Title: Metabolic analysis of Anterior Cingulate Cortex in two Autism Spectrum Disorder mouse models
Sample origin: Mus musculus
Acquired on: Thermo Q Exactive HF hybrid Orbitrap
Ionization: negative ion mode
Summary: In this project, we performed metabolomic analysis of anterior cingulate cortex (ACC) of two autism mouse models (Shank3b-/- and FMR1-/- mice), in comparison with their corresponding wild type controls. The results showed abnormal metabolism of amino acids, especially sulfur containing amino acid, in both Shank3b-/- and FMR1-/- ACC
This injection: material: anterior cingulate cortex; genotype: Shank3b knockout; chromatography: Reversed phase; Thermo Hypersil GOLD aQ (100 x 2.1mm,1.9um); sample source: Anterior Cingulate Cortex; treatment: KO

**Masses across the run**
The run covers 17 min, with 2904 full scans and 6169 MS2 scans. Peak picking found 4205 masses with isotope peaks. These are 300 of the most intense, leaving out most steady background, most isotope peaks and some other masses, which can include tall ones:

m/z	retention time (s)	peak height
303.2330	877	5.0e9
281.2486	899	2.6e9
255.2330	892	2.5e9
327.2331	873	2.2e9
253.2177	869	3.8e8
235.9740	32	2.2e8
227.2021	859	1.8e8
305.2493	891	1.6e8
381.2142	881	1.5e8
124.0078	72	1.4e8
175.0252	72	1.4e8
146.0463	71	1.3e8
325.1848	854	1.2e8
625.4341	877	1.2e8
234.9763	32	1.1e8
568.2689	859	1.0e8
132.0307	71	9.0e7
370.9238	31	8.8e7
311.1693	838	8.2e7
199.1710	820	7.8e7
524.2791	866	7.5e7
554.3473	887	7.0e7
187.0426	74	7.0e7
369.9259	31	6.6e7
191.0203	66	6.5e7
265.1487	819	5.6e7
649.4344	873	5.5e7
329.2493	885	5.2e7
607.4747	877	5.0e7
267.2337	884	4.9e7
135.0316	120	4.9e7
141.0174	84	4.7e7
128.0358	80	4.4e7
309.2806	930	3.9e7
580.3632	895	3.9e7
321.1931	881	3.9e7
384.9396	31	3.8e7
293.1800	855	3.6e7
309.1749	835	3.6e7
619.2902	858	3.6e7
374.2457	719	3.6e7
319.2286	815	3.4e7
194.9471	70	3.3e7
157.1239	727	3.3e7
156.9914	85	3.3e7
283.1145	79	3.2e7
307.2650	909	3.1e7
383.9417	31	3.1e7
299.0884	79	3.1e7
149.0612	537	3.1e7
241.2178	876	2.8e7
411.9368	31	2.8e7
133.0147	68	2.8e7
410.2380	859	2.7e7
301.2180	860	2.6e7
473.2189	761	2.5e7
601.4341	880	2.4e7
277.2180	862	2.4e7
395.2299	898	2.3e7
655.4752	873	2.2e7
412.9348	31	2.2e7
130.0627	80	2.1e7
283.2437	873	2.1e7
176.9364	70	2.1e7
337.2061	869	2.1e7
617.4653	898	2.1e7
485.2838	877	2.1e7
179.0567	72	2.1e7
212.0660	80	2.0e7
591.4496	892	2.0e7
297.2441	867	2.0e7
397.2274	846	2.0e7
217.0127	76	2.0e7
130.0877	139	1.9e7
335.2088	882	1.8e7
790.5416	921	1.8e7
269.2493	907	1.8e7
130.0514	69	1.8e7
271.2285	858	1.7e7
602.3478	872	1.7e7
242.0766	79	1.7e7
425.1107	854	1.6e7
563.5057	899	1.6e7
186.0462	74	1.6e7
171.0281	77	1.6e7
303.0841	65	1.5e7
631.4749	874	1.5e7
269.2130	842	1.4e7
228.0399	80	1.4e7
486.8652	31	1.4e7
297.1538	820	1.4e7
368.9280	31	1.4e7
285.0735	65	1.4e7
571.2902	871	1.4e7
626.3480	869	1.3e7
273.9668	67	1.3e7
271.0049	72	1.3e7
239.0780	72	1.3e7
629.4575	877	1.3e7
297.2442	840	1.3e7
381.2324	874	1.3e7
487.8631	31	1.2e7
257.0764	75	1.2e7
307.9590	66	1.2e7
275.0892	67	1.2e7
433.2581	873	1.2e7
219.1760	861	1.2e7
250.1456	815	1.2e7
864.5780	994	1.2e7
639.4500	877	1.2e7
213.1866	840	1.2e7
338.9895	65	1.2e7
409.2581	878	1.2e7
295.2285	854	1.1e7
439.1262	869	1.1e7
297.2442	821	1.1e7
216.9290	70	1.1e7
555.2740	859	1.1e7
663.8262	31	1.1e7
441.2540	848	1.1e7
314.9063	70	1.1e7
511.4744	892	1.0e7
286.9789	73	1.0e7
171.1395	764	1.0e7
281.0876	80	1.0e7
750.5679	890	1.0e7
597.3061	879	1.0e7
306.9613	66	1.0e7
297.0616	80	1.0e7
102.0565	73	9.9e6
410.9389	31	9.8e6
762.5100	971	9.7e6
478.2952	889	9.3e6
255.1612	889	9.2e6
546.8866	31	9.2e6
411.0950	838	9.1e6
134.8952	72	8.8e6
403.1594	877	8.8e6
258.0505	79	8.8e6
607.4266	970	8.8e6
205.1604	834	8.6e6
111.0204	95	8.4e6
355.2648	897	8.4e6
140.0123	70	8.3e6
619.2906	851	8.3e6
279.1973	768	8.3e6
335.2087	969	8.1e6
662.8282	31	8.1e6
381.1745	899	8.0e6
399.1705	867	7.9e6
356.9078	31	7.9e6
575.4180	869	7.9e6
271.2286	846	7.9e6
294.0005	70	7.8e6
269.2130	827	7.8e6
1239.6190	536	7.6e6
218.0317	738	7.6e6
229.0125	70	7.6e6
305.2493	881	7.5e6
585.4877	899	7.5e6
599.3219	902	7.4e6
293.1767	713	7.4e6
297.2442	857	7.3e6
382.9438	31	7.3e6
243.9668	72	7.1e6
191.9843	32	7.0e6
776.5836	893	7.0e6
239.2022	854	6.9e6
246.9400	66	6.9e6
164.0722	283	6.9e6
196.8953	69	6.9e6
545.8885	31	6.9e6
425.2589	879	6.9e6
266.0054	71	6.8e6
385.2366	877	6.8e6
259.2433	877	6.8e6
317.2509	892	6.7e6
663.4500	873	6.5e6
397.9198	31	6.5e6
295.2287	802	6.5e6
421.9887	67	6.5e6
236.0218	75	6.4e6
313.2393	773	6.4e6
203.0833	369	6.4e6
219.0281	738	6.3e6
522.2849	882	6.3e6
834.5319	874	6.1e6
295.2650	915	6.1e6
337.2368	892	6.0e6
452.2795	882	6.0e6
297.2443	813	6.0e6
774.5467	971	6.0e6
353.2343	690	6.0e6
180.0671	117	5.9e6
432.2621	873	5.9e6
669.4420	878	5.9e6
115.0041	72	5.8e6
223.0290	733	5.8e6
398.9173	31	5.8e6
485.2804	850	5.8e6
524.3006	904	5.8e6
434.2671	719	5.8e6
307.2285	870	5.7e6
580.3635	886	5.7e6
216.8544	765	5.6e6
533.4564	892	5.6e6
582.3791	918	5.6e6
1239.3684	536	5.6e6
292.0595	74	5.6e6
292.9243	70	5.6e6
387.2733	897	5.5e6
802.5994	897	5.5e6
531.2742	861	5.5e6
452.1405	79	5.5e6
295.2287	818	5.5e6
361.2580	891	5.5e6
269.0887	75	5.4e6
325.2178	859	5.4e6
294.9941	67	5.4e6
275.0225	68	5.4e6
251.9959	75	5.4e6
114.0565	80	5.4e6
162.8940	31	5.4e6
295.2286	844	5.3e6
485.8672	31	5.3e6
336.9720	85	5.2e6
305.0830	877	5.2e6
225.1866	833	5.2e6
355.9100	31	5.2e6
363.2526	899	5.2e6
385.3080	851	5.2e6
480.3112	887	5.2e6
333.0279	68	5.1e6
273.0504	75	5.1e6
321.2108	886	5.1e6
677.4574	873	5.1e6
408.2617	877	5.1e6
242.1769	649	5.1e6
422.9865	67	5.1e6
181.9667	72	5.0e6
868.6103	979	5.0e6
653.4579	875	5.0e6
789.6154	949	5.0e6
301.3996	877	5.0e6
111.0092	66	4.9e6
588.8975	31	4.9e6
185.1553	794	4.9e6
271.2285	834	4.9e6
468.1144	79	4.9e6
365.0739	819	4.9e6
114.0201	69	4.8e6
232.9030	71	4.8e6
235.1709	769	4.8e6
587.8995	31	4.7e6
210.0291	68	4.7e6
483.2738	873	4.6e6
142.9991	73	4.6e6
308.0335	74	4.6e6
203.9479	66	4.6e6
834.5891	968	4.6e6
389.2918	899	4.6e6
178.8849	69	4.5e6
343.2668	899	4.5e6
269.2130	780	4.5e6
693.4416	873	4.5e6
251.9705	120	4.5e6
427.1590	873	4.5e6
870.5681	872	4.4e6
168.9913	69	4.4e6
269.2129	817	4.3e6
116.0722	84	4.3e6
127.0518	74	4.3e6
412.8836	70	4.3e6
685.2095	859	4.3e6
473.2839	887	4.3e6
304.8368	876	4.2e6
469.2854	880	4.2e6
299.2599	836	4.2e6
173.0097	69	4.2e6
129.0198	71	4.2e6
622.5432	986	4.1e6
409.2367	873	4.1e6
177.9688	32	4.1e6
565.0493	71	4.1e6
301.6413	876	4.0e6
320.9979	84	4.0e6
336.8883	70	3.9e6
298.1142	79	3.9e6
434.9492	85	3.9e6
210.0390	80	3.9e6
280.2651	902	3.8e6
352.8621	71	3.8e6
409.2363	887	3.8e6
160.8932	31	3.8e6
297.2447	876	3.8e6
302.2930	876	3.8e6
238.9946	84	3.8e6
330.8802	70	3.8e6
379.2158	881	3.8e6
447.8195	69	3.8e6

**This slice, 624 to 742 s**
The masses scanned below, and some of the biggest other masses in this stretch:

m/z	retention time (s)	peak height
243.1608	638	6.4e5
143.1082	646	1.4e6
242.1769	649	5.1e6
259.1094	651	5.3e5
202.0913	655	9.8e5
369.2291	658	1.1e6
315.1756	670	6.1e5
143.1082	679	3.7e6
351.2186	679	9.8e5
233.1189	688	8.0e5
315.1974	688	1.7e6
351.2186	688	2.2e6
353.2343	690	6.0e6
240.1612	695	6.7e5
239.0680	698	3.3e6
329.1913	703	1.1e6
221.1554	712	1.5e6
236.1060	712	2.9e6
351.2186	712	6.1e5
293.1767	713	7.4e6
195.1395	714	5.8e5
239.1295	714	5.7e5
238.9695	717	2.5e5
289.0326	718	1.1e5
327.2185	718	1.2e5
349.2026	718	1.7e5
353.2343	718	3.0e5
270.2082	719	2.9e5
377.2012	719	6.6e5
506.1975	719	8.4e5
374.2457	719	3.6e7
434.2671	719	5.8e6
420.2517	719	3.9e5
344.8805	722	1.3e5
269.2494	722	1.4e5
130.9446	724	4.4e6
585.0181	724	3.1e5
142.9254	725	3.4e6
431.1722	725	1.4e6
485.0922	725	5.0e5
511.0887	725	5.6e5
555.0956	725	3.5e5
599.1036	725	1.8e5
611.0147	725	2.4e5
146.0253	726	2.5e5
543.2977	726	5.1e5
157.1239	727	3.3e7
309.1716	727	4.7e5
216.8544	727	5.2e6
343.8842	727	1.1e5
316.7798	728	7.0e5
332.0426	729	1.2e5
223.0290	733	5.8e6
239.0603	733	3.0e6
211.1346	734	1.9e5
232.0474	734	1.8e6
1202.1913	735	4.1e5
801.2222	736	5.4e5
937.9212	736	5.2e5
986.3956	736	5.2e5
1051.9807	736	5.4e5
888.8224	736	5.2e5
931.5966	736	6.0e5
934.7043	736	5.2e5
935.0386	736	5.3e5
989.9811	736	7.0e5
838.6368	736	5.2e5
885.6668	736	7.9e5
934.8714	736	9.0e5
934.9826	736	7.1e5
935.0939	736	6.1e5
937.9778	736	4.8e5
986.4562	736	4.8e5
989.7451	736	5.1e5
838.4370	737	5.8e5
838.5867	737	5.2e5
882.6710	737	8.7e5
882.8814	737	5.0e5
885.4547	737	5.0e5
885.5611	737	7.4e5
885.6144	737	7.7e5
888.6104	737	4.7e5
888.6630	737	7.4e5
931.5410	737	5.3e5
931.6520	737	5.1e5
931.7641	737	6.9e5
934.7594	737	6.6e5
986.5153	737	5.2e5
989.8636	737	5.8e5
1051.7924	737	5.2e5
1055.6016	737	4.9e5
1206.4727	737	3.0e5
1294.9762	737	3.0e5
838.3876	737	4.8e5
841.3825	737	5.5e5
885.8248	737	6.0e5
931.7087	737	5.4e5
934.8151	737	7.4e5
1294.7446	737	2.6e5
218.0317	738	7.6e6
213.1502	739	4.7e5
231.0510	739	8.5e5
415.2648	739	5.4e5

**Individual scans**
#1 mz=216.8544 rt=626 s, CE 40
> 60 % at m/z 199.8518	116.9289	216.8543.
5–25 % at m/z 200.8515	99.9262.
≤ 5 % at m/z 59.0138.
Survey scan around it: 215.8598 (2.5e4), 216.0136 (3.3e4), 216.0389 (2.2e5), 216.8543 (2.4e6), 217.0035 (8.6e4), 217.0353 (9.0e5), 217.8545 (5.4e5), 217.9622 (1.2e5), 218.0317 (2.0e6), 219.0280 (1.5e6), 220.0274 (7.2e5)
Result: Reads as inorganic or metal-containing ion. Confidence 0.80.

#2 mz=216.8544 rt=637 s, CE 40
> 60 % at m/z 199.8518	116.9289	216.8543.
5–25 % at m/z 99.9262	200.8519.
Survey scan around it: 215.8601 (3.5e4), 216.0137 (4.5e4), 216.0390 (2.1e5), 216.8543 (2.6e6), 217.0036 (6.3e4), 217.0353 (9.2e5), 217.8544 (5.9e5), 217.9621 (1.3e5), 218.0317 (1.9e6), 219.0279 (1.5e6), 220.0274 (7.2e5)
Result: Reads as inorganic or metal-containing ion. Confidence 0.80.

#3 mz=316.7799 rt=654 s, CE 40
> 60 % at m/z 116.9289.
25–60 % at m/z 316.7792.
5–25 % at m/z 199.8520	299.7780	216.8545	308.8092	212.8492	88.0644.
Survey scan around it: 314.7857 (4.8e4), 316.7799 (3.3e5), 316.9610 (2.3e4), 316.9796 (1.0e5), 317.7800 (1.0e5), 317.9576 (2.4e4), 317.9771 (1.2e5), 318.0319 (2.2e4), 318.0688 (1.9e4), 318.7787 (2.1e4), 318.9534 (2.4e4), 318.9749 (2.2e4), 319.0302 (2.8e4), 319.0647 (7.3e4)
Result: Reads as inorganic or metal-containing ion. Confidence 0.80.

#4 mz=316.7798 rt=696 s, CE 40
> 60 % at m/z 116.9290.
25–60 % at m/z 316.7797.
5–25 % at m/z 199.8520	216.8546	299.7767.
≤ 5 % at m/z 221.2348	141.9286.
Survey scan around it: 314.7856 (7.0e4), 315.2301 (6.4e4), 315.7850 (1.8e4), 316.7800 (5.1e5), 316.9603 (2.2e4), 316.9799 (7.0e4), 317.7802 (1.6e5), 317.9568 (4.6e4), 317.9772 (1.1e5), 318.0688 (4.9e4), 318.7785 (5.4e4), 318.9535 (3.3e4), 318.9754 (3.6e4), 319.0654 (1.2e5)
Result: Reads as inorganic or metal-containing ion. Confidence 0.80.

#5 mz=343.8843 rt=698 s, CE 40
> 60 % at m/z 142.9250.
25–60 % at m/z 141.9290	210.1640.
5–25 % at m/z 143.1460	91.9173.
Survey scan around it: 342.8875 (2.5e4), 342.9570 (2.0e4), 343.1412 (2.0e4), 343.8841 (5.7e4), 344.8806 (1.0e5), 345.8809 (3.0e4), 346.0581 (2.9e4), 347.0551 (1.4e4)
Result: Reads as inorganic or metal-containing ion. Confidence 0.65.

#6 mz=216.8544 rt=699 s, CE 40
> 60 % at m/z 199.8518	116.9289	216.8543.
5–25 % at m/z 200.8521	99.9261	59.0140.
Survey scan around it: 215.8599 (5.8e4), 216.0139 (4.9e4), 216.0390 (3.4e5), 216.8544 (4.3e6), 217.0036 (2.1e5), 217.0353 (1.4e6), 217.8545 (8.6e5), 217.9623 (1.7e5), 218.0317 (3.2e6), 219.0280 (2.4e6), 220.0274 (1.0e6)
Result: Reads as inorganic or metal-containing ion. Confidence 0.80.

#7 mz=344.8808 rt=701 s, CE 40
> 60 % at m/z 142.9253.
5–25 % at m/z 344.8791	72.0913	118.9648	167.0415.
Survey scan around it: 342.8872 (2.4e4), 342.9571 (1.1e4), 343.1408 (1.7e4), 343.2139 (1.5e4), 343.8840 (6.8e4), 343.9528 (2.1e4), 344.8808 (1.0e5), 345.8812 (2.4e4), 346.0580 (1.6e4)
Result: Reads as inorganic or metal-containing ion. Confidence 0.65.

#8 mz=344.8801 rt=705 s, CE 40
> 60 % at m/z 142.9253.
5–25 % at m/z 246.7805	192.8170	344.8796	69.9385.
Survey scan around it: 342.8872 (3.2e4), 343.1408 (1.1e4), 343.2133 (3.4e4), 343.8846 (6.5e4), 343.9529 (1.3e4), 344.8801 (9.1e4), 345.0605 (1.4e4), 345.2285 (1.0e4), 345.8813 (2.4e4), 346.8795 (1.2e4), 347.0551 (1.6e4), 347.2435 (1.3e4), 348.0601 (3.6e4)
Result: Reads as inorganic or metal-containing ion. Confidence 0.65.

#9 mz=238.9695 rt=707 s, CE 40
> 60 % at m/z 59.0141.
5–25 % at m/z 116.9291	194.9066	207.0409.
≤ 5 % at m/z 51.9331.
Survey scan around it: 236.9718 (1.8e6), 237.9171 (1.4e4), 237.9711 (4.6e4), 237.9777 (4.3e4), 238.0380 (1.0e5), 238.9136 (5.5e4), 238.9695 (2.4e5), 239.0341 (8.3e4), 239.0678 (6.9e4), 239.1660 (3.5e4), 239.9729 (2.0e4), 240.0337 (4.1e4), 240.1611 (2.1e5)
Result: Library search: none. Formula candidates: C6H7O6S2-, score 0.32. The spectrum may be mixed.

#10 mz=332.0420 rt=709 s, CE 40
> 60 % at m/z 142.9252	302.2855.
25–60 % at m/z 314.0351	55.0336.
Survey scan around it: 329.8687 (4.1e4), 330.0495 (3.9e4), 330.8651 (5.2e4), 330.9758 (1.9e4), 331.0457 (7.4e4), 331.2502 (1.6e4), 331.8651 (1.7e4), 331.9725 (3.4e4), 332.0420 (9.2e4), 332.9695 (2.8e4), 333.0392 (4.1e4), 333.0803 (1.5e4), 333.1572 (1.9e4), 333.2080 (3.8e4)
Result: Reads as inorganic or metal-containing ion. A better scan would help confirm this. Confidence 0.78.

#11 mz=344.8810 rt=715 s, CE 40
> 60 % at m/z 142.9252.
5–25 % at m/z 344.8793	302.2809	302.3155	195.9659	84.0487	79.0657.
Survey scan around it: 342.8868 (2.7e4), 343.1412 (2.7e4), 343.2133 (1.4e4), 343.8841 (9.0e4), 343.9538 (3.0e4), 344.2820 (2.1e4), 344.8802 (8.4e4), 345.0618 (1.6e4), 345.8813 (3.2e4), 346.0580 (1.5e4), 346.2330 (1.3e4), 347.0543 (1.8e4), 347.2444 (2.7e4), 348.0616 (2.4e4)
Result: Reads as inorganic or metal-containing ion. A better scan would help confirm this. Confidence 0.78.

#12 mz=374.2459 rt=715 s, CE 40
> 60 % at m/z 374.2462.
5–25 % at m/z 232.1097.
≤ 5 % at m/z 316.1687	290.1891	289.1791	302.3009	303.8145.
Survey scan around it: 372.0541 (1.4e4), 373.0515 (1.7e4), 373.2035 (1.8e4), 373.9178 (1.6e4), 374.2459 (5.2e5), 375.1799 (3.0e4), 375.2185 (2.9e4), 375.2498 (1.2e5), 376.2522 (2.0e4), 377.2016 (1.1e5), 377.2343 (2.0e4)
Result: [M-H]- of C21H33N3O3; best candidate, uncertain: CC(C)(C)C(=O)Nc1cc(NC(=O)C(C)(C)C)cc(NC(=O)C(C)(C)C)c1. Confidence 0.63. Likely class: Benzene and substituted derivatives.
Chance of each structure for C21H33N3O3 [M-H]-: CC(C)(C)C(=O)Nc1cc(NC(=O)C(C)(C)C)cc(NC(=O)C(C)(C)C)c1: 0.63; CC(C)(C)C(=O)Nc1ccc(NC(=O)C(C)(C)C)c(NC(=O)C(C)(C)C)c1: 0.03; none of these: 0.34
Peak formulas, by exact mass: 232.1097 = C12H14N3O2-; 290.1891 = C16H24N3O2-; 316.1687 = C17H22N3O3-; 374.2462 = C21H32N3O3- precursor

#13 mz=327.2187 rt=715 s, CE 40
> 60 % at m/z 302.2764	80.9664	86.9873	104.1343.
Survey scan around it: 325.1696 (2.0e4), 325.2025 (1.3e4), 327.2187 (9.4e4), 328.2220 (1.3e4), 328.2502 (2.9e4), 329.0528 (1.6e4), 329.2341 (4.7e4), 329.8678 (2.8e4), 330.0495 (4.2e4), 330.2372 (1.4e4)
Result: Best ion formula, uncertain: C18H31O5-. Much of the strong signal is not assigned to this ion.

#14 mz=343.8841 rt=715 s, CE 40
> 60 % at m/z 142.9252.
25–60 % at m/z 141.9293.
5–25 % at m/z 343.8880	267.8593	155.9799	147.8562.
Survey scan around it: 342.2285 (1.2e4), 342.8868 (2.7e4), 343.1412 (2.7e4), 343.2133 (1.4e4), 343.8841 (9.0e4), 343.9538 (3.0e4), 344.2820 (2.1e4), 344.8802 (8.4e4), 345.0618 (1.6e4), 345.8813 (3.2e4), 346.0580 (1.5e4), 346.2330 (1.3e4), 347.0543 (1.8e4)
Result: Reads as inorganic or metal-containing ion. Confidence 0.65. The spectrum may be mixed.

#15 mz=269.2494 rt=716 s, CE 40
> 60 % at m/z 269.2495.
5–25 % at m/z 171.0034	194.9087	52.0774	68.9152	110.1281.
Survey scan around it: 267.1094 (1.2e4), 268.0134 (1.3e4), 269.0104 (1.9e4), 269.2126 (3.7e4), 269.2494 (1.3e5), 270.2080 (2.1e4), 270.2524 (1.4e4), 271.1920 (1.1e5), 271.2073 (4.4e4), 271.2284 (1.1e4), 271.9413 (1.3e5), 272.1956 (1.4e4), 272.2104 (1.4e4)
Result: The ion is C17H33O2-.

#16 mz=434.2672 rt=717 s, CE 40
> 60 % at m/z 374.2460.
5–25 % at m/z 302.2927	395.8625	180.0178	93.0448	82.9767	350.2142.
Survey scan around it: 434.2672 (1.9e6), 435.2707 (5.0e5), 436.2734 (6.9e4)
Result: Appears at about the same time as scan 12, and the two masses fit one molecule, C21H33N3O3, as [M-H]- there and [M+CH3COO]- here. That would make the ion C23H36N3O5-.
Peak formulas, by exact mass: 180.0178 = C7H4N2O4-•; 374.2460 = C21H32N3O3-

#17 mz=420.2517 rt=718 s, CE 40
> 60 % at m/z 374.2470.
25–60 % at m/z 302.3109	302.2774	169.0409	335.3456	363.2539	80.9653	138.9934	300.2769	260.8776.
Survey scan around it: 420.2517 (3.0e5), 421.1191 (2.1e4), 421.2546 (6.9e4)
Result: Elutes with scan 12, and together they fit one molecule, C21H33N3O3, as [M-H]- there and [M+HCOO]- here. So this ion is probably C22H34N3O5-.

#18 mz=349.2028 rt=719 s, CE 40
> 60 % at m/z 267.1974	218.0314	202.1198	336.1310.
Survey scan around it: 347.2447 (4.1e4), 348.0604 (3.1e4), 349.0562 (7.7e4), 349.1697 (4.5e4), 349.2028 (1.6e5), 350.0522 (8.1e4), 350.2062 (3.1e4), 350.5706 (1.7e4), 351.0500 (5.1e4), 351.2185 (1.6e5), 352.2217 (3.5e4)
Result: The ion is C20H29O5-.

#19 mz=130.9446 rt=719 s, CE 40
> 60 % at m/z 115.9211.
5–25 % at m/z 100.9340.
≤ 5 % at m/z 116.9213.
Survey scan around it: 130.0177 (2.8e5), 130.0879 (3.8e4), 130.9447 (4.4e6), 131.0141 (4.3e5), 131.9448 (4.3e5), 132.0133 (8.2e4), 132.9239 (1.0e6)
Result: Reads as inorganic or metal-containing ion. Confidence 0.80.

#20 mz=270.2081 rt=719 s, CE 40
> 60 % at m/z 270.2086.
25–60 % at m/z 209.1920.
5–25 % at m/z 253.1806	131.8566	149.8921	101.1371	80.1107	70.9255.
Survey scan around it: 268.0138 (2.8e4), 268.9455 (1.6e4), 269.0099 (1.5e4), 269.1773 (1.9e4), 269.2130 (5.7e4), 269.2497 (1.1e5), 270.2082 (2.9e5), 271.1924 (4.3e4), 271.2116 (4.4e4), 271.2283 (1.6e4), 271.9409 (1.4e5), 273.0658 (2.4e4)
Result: Best ion formula, uncertain: C15H28NO3-.

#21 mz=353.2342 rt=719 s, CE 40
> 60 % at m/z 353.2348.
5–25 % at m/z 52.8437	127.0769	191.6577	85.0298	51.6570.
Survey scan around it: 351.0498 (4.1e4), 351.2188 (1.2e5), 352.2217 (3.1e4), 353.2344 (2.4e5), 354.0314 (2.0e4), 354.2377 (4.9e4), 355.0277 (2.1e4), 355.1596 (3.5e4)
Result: Best ion formula, uncertain: C20H33O5-. A better scan would help confirm this.

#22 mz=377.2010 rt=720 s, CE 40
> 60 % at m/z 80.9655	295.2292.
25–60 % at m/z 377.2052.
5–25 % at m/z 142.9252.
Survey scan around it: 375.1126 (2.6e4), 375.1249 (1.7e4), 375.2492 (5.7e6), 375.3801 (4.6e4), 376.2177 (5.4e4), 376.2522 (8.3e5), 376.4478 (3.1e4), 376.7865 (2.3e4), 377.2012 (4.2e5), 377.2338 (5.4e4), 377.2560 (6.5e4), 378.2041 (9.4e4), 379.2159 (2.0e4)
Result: The ion is C18H33O6S-. Confidence 0.99.
Peak formulas, by exact mass: 80.9655 = HO3S-; 295.2292 = C18H31O3-; 377.2052 = C18H33O6S- precursor

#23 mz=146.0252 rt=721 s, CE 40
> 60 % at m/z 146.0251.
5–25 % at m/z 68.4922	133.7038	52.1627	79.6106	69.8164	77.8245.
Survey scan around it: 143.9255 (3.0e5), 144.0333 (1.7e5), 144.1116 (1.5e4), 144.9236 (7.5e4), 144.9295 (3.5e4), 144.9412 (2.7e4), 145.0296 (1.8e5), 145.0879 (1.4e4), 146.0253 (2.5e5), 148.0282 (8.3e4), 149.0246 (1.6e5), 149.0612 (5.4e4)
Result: Best ion formula, uncertain: C8H4NO2-. A better scan would help confirm this.

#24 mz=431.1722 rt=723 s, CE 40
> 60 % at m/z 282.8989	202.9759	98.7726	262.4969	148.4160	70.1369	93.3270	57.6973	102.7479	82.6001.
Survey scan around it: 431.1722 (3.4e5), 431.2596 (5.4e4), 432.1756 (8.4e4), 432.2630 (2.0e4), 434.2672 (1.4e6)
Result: Best ion formula, uncertain: C23H27O8-. Another ion of the same compound would help confirm this. Much of the strong signal is not assigned to this ion.

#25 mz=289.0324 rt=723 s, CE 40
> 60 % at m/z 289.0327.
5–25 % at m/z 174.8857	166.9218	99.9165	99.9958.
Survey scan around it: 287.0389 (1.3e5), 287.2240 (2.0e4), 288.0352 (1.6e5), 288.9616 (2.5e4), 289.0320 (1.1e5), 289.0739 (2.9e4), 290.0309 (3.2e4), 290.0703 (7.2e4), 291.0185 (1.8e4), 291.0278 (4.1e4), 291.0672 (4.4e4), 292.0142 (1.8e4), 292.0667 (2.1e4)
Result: Reads as inorganic or metal-containing ion. Confidence 0.65.

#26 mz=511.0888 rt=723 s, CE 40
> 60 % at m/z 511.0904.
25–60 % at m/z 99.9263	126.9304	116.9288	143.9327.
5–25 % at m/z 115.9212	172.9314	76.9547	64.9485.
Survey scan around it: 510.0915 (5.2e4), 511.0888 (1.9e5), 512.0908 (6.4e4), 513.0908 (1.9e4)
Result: Reads as inorganic or metal-containing ion. Confidence 0.80.

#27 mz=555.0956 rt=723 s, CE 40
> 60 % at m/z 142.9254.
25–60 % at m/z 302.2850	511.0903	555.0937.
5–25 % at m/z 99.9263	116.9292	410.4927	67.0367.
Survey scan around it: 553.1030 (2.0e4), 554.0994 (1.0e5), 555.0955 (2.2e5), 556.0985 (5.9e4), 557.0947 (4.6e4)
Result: Reads as inorganic or metal-containing ion. Confidence 0.80.

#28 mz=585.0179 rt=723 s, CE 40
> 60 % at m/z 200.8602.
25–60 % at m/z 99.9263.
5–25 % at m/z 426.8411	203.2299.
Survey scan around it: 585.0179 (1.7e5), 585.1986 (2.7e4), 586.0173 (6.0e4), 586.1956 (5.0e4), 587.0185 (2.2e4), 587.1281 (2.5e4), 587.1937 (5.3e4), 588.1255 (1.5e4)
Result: Reads as inorganic or metal-containing ion. Confidence 0.65.

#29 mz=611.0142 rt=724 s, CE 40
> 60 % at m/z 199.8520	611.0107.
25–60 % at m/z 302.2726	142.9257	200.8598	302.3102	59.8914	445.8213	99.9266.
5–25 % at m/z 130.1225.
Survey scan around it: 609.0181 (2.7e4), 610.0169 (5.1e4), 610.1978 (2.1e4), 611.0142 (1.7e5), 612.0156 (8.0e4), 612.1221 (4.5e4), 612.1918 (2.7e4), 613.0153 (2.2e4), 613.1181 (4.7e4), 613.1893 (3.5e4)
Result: Reads as inorganic or metal-containing ion. Confidence 0.80.

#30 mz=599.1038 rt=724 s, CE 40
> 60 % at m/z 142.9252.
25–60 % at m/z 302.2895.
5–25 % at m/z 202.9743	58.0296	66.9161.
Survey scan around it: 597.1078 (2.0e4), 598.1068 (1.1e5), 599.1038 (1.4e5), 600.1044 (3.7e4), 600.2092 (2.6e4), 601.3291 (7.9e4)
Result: Reads as inorganic or metal-containing ion. Confidence 0.65.

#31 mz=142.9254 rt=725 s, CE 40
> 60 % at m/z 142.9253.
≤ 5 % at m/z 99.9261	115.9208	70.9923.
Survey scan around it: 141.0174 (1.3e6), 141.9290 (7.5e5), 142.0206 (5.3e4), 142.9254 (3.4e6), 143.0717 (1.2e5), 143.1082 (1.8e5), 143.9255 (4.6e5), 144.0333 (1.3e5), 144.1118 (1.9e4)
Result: Best ion formula, uncertain: C3BrN2-. A better scan would help confirm this.

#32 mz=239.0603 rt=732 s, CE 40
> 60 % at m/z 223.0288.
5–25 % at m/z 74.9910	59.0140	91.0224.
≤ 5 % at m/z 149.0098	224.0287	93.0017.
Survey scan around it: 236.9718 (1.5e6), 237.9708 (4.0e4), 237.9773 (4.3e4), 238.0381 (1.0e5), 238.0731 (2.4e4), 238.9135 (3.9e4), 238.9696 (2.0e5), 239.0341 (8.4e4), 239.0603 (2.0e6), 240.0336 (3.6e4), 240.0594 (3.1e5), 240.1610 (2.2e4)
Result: Formula only (level 4): C8H16O6S, [M-H]-.
Peak formulas, by exact mass: 59.0140 = C2H3O2-; 74.9910 = C2H3OS-; 91.0224 = C3H7OS-; 149.0098 = C4H5O6-; 223.0288 = C7H11O6S-

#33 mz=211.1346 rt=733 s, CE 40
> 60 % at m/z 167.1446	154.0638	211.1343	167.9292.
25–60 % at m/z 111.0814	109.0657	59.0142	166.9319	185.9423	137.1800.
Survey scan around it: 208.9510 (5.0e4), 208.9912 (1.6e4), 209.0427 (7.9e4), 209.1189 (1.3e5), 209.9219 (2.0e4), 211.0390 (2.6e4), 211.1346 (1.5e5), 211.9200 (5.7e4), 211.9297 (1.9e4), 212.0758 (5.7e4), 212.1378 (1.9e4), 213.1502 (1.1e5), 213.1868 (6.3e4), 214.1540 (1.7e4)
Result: Ion C12H19O3-, likely [M-H]- of C12H20O3; structure open. Confidence 0.97.
Chance of each structure for C12H20O3 [M-H]-: 3,3-dibutyloxolane-2,5-dione, CCCCC1(CCCC)CC(=O)OC1=O: 0.09; 3,4-ditert-butyloxolane-2,5-dione, CC(C)(C)C1C(=O)OC(=O)C1C(C)(C)C: 0.06; 3,3-bis(2-methylpropyl)oxolane-2,5-dione, CC(C)CC1(CC(C)C)CC(=O)OC1=O: 0.05; none of these: 0.80
Peak formulas, by exact mass: 59.0142 = C2H3O2-; 109.0657 = C7H9O-; 111.0814 = C7H11O-; 154.0638 = C8H10O3-•; 167.1446 = C11H19O-; 211.1343 = C12H19O3- precursor

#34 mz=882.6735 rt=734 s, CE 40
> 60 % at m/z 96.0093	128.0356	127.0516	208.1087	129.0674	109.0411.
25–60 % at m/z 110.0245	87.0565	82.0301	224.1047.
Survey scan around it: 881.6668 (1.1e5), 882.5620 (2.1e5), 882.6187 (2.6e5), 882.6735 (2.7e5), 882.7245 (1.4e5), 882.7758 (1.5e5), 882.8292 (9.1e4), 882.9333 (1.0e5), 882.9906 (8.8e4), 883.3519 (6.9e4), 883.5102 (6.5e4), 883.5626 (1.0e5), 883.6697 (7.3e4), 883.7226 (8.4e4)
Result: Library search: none. No confident formula. The spectrum may be mixed.

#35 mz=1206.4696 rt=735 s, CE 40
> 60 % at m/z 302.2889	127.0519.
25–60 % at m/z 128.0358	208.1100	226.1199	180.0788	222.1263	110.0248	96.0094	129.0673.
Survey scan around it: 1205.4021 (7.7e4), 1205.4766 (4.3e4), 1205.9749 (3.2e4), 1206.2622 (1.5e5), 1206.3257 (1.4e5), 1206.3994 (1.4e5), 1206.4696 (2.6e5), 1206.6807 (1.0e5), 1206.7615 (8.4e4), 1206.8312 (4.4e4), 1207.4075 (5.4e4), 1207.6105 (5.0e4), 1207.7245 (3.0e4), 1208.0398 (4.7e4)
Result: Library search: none. No confident formula. The spectrum may be mixed.

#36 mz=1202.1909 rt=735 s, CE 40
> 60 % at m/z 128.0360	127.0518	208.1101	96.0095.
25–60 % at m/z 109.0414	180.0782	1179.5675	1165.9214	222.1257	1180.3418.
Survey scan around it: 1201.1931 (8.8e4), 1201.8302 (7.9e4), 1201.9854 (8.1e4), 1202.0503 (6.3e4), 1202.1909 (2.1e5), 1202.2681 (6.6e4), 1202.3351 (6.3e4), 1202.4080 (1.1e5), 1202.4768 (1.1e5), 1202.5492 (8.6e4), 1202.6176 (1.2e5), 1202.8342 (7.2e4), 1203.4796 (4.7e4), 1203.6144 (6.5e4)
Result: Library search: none. No confident formula. The spectrum may be mixed.

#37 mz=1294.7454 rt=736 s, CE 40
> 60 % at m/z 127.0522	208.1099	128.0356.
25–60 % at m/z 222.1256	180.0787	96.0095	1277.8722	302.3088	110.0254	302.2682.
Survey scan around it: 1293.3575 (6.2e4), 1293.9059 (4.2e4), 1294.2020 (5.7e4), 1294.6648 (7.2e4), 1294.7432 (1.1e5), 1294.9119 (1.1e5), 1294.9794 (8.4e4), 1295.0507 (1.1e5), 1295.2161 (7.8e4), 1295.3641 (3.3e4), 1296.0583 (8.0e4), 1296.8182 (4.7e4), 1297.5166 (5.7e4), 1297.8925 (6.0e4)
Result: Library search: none. No confident formula. The spectrum may be mixed.

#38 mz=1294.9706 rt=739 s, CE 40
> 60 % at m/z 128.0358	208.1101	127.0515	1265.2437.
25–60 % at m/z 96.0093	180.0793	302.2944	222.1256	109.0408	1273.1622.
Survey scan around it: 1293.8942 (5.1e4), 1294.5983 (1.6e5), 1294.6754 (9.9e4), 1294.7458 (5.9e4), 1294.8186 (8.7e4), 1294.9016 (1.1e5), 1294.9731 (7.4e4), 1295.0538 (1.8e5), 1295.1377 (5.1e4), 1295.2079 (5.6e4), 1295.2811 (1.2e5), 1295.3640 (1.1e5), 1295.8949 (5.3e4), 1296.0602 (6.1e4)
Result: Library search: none. No confident formula. The spectrum may be mixed.

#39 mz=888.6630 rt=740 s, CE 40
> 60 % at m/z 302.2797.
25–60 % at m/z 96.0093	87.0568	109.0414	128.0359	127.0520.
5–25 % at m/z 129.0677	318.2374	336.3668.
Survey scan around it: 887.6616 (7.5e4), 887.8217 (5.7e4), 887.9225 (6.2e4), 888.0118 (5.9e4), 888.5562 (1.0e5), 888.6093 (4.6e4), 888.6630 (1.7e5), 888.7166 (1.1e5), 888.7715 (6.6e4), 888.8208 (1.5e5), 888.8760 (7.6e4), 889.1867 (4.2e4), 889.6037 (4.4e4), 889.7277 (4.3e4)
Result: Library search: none. No confident formula. The spectrum may be mixed.

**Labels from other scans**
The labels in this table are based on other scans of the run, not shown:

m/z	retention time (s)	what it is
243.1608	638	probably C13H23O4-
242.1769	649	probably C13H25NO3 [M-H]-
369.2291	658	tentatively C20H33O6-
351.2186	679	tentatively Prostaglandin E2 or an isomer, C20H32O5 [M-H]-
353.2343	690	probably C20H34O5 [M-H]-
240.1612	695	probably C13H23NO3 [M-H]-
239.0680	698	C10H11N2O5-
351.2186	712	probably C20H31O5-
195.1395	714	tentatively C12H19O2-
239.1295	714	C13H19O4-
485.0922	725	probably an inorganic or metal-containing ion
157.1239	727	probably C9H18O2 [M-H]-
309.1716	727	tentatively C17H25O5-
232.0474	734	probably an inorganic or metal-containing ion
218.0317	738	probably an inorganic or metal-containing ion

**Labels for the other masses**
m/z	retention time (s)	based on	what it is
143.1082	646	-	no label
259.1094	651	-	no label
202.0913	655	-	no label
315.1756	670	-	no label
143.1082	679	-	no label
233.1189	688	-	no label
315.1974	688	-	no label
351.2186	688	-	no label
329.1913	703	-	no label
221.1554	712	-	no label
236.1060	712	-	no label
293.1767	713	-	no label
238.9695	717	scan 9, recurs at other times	no label (perhaps background, or a peak's tail)
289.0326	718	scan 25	probably an inorganic or metal-containing ion
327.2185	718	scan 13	tentatively C18H31O5- (the spectrum may be mixed)
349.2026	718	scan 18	probably C20H29O5-
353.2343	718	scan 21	tentatively C20H33O5-
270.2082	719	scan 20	tentatively C15H28NO3-
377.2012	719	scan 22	C18H33O6S-
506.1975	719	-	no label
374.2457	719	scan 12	tentatively CC(C)(C)C(=O)Nc1cc(NC(=O)C(C)(C)C)cc(NC(=O)C(C)(C)C)c1, C21H33N3O3 [M-H]-, usually a lab contaminant
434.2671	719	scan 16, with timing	probably [M+CH3COO]- of the molecule that gives 374.2457 (C21H33N3O3), usually a lab contaminant
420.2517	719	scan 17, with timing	probably [M+HCOO]- of the molecule that gives 374.2457 (C21H33N3O3), usually a lab contaminant
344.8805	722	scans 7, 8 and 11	probably an inorganic or metal-containing ion
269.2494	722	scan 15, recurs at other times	probably C17H33O2- (perhaps background, or a peak's tail)
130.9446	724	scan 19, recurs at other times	probably an inorganic or metal-containing ion (perhaps background, or a peak's tail)
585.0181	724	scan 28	probably an inorganic or metal-containing ion
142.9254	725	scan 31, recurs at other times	tentatively C3BrN2- (perhaps background, or a peak's tail)
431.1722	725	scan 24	tentatively C23H27O8- (the spectrum may be mixed)
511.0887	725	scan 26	probably an inorganic or metal-containing ion
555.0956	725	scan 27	probably an inorganic or metal-containing ion
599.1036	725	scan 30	probably an inorganic or metal-containing ion
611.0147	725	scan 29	probably an inorganic or metal-containing ion
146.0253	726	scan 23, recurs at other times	tentatively C8H4NO2- (perhaps background, or a peak's tail)
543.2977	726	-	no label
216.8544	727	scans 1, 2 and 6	probably an inorganic or metal-containing ion
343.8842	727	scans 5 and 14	probably an inorganic or metal-containing ion
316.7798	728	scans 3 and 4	probably an inorganic or metal-containing ion
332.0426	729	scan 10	probably an inorganic or metal-containing ion
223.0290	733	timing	probably an in-source fragment of the molecule that gives 239.0603 (C8H16O6S)
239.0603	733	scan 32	probably C8H16O6S [M-H]-
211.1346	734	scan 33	probably C12H20O3 [M-H]-
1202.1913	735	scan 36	no label
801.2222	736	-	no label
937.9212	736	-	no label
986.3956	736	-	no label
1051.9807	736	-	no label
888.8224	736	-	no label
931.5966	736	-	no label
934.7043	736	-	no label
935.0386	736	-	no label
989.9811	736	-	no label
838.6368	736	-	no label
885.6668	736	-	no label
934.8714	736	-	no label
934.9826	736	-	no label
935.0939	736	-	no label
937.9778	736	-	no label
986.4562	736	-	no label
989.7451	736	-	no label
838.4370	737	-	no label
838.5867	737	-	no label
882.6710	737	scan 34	no label
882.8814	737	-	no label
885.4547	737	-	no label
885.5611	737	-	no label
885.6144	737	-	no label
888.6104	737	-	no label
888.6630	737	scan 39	no label
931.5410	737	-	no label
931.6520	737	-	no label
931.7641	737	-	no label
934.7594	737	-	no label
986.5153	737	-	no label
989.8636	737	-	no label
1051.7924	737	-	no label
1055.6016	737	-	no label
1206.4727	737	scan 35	no label
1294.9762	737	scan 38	no label
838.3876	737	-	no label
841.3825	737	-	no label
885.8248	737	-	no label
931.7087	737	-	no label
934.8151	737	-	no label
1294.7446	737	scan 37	no label
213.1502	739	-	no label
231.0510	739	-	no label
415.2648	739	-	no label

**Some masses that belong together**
- At 719 s, 3 masses probably come from one molecule, tentatively CC(C)(C)C(=O)Nc1cc(NC(=O)C(C)(C)C)cc(NC(=O)C(C)(C)C)c1 (C21H33N3O3), usually a lab contaminant: 374.2457 [M-H]-, 420.2517 [M+HCOO]- and 434.2671 [M+CH3COO]-.
- At 733 s, 2 masses probably come from one molecule, C8H16O6S: 239.0603 [M-H]- and 223.0290 fragment.